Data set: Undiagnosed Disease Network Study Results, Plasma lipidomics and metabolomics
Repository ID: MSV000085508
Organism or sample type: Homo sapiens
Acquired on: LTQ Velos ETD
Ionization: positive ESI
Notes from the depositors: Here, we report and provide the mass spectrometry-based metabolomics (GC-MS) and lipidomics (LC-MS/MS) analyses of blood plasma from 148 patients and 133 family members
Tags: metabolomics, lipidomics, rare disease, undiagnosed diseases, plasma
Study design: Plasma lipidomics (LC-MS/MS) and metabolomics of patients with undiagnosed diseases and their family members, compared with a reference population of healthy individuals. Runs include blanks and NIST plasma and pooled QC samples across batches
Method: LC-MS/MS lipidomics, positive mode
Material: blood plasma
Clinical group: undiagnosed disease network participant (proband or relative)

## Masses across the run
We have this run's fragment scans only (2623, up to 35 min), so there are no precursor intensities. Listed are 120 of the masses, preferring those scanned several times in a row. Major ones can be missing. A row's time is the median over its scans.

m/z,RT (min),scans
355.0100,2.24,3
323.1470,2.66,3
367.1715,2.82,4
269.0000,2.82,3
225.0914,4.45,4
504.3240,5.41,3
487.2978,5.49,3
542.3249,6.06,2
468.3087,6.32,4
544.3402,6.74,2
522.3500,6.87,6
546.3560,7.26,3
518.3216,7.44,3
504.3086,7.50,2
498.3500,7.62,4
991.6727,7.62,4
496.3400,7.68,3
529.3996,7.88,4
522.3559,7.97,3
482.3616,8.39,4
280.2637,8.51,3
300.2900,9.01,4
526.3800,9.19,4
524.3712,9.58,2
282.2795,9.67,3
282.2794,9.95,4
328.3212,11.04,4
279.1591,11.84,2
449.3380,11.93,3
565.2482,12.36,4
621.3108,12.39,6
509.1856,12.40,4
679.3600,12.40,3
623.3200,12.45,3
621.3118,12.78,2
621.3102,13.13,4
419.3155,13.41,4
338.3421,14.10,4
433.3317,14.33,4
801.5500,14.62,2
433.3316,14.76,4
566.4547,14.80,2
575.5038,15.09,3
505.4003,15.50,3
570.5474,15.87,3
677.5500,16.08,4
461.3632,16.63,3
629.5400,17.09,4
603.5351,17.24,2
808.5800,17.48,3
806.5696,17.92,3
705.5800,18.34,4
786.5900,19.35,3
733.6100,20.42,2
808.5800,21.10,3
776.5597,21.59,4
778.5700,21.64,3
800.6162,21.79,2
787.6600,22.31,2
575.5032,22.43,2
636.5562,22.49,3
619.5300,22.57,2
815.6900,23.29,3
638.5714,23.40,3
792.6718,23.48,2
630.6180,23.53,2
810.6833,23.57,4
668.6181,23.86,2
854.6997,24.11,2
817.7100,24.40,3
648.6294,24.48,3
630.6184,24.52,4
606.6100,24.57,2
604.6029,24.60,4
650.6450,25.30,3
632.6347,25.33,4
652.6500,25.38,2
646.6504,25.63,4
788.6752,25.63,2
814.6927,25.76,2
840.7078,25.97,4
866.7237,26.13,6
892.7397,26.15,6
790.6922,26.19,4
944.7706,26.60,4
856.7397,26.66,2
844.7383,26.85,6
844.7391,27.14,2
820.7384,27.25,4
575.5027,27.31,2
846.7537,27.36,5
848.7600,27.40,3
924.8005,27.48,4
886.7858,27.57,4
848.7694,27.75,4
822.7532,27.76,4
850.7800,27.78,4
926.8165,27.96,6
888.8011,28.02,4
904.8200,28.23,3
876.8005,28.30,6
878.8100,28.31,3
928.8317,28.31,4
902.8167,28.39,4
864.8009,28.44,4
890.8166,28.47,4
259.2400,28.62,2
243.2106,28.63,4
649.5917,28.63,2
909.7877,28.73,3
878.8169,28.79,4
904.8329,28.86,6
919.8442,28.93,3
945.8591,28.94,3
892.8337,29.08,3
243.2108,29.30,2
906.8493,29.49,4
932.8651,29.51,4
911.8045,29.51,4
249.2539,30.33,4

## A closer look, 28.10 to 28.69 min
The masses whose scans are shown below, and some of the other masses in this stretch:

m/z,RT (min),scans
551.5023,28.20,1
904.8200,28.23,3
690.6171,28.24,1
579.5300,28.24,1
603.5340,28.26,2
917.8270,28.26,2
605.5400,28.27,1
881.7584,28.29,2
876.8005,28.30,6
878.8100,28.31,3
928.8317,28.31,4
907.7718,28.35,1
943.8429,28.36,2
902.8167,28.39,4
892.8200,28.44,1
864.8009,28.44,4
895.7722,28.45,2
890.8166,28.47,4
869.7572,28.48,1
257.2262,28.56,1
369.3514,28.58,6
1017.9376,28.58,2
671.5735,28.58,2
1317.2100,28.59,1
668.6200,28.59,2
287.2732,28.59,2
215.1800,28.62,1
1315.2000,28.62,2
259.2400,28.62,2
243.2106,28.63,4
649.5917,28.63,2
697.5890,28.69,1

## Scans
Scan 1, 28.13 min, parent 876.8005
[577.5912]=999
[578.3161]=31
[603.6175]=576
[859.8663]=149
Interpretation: Likely formula C55H102O6 ([M+NH4]+, ion C55H106NO6+). Estimated probability 0.75. Likely class: Glycerolipids. A better scan would help confirm this.
Peak formulas, by exact mass: 577.5912: C39H77O2+

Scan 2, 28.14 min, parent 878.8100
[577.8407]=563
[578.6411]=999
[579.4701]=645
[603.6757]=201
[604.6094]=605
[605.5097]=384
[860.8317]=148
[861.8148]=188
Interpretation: Tentative composition C55H106NO6+. What was isolated is the M+2 isotope of that ion.

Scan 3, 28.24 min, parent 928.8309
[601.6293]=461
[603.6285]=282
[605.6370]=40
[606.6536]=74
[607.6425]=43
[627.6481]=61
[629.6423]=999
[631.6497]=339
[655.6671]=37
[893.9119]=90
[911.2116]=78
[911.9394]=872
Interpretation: The ion is C59H110NO6+. A better scan would help confirm this.

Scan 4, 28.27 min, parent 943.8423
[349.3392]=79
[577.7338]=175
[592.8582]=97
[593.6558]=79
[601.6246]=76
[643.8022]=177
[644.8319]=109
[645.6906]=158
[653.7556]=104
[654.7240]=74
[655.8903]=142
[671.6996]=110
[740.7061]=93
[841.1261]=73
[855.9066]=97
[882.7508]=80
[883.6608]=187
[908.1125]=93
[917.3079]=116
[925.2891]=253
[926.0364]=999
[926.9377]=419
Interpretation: Tentative composition C59H111N2O6+. This ion alone may not settle the call.

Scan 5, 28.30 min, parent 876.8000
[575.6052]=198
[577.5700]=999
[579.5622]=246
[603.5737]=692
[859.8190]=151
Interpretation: The ion is C55H106NO6+. A better scan would help confirm this. Some main peaks are unassigned, so the spectrum may be mixed.

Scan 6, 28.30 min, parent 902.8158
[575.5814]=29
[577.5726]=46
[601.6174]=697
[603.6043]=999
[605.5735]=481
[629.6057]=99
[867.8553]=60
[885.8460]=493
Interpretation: Tentative composition C57H108NO6+.

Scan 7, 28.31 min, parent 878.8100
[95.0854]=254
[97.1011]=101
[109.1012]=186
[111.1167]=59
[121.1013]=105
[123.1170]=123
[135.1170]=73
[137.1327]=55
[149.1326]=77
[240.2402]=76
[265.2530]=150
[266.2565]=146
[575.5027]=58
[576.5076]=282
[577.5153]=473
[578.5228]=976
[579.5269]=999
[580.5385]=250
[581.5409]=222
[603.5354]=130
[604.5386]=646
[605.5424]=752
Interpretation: Tentative composition C55H106NO6+. What was isolated is the M+2 isotope of that ion.

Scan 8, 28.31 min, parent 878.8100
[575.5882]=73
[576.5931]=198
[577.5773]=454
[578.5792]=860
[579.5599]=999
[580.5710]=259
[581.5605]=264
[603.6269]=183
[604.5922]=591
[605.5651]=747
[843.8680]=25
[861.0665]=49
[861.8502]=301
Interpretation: The ion is C55H106NO6+. What was isolated is the M+2 isotope of that ion.

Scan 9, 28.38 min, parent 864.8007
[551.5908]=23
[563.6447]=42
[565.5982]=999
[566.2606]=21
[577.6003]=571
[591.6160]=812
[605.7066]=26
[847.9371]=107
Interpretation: The ion is C54H106NO6+. A better scan would help confirm this.

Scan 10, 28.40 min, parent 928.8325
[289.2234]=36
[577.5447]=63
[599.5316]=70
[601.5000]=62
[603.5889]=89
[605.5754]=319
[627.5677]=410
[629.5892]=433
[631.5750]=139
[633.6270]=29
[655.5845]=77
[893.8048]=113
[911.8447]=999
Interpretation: The ion is C59H110NO6+.

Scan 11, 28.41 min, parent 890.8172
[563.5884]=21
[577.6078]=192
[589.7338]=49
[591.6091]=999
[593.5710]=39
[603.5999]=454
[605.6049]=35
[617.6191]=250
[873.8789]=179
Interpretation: The ion is C56H108NO6+. A better scan would help confirm this.

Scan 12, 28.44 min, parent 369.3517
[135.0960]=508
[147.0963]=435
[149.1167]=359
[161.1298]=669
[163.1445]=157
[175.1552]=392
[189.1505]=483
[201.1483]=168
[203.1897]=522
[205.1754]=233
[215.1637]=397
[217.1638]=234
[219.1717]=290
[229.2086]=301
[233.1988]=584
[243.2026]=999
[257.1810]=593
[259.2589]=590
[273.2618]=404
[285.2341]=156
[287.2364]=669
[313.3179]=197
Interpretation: The ion is C27H45+. A better scan would help confirm this. Some main peaks are unassigned, so the spectrum may be mixed.

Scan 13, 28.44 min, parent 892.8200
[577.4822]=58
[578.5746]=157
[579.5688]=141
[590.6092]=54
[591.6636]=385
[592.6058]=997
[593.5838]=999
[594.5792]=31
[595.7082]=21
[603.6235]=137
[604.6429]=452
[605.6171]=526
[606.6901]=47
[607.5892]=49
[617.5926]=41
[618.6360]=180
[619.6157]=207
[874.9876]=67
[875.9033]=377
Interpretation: Tentative composition C56H108NO6+. What was isolated is the M+2 isotope of that ion.

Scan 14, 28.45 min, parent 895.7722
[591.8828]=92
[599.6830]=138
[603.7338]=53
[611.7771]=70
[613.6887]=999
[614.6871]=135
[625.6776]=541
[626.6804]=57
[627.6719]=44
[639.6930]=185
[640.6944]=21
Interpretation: The ion is C56H104NaO6+. A better scan would help confirm this.

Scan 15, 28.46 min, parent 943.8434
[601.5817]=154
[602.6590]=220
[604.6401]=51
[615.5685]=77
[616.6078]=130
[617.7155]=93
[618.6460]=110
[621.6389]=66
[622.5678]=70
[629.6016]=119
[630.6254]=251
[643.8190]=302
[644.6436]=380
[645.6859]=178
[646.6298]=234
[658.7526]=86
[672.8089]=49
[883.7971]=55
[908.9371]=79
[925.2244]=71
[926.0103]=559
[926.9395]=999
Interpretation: Tentative composition C59H111N2O6+. This ion alone may not settle the call.

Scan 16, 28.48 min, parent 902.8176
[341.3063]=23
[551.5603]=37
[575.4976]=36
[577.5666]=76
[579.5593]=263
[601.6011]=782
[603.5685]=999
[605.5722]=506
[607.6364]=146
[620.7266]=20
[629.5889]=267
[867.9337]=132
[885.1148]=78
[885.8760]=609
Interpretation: Tentative composition C57H108NO6+.

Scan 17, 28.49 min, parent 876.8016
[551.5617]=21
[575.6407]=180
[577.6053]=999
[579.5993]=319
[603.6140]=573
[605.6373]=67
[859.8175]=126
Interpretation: Tentative composition C55H106NO6+. A better scan would help confirm this.

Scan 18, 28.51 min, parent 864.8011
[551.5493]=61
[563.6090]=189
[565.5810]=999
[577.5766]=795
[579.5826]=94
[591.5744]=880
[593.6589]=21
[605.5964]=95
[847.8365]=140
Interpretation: Tentative composition C54H106NO6+. Estimated probability 0.65.
Peak formulas, by exact mass: 591.5744: C39H75O3+

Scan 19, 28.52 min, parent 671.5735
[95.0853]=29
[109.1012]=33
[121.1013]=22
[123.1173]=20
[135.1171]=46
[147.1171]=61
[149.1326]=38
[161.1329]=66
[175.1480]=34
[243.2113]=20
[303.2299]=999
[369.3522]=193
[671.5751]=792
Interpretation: A weak lead: CE 18:2, C45H76O2, [M+Na]+. Estimated probability 0.58.
Peak formulas, by exact mass: 671.5751: precursor; 369.3522: C27H45+; 303.2299: C18H32NaO2+; 161.1329: C12H17+; 147.1171: C11H15+; 135.1171: C10H15+

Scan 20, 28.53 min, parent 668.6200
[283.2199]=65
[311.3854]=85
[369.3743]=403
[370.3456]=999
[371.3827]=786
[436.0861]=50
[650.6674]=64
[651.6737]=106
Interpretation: Tentative composition C41H82NO5+. A better scan would help confirm this. Estimated probability 0.72.
Peak formulas, by exact mass: 369.3743: C24H49O2+

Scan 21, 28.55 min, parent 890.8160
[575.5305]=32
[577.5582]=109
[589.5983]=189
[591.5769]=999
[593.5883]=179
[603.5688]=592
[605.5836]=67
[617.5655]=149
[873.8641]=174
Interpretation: Tentative composition C56H108NO6+. A better scan would help confirm this.

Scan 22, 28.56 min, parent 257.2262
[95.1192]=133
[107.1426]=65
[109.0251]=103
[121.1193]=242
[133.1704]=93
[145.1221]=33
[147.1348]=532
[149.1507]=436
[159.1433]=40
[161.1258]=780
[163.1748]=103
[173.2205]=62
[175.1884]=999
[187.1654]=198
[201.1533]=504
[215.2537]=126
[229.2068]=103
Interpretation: The ion is C19H29+. A better scan would help confirm this. Some main peaks are unassigned, so the spectrum may be mixed.

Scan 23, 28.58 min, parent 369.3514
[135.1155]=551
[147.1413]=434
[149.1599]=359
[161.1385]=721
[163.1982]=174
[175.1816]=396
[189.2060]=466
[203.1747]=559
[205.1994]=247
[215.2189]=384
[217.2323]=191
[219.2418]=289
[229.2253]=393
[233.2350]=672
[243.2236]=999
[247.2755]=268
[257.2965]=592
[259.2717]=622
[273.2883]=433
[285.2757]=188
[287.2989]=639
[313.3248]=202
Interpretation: The ion is C27H45+. A better scan would help confirm this. Some main peaks are unassigned, so the spectrum may be mixed.

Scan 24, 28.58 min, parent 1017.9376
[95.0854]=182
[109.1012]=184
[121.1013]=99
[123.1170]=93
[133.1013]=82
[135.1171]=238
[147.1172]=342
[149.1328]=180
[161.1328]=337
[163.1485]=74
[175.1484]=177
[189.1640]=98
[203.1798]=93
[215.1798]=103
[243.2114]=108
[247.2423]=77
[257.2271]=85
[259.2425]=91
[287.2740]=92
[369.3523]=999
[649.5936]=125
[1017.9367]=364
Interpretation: Fragments with one fitting formula: 163.1485 C12H19+, 161.1328 C12H17+, 149.1328 C11H17+, 147.1172 C11H15+, 135.1171 C10H15+, 133.1013 C10H13+, 123.1170 C9H15+, 121.1013 C9H13+, 109.1012 C8H13+, 95.0854 C7H11+.

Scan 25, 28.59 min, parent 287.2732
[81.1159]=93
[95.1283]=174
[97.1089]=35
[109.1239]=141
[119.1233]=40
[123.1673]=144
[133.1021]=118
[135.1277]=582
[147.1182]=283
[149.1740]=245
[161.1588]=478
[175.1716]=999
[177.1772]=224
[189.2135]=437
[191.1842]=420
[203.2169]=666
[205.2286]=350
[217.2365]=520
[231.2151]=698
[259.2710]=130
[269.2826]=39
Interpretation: The ion is C21H35+. A better scan would help confirm this. Some main peaks are unassigned, so the spectrum may be mixed.

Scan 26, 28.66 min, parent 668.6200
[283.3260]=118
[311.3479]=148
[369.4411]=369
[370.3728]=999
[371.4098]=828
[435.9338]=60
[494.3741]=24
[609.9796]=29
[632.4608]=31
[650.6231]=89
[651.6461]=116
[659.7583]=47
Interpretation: Tentative composition C41H82NO5+. A better scan would help confirm this.

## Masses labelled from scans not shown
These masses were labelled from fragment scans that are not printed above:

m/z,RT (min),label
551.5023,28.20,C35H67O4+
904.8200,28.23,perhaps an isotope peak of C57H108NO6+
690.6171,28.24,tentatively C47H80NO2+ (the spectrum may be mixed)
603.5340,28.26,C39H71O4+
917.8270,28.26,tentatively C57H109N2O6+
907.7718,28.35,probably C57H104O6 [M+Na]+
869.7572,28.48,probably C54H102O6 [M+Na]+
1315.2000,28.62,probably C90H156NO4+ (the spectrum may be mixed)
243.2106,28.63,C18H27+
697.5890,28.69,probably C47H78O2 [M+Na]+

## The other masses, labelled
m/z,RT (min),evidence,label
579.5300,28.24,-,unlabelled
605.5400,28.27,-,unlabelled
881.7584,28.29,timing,probably [M+Na]+ of the molecule that gives 876.8005 (C55H102O6)
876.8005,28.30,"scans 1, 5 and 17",probably C55H102O6 [M+NH4]+
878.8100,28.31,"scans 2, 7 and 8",perhaps an isotope peak of C55H106NO6+
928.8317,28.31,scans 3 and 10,probably C59H110NO6+
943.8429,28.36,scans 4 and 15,tentatively C59H111N2O6+
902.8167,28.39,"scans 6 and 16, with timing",probably [M+NH4]+ of the molecule that gives 907.7718 (C57H104O6)
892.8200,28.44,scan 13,perhaps an isotope peak of C56H108NO6+
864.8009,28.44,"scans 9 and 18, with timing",probably [M+NH4]+ of the molecule that gives 869.7572 (C54H102O6)
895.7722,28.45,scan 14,probably C56H104NaO6+
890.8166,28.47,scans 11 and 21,probably C56H108NO6+
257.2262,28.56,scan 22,probably C19H29+ (the spectrum may be mixed)
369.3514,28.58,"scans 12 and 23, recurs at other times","probably C27H45+ (the spectrum may be mixed) (perhaps background, or a peak's tail)"
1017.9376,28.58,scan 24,unlabelled
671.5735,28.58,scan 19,"tentatively CE 18:2, C45H76O2 [M+Na]+"
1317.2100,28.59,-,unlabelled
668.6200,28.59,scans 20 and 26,tentatively C41H82NO5+
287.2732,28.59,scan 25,probably C21H35+ (the spectrum may be mixed)
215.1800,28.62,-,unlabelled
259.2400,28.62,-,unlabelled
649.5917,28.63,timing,probably [M+H]+ of the molecule that gives 671.5735 (tentatively CE 18:2)

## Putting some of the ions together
- At 28.30 min, 2 masses probably come from one molecule, C55H102O6: 876.8005 [M+NH4]+ and 881.7584 [M+Na]+.
- At 28.35 min, 2 masses probably come from one molecule, C57H104O6: 907.7718 [M+Na]+ and 902.8167 [M+NH4]+.
- At 28.48 min, 2 masses probably come from one molecule, C54H102O6: 869.7572 [M+Na]+ and 864.8009 [M+NH4]+.
- At 28.58 min, 2 masses probably come from one molecule, tentatively CE 18:2 (C45H76O2): 671.5735 [M+Na]+ and 649.5917 [M+H]+.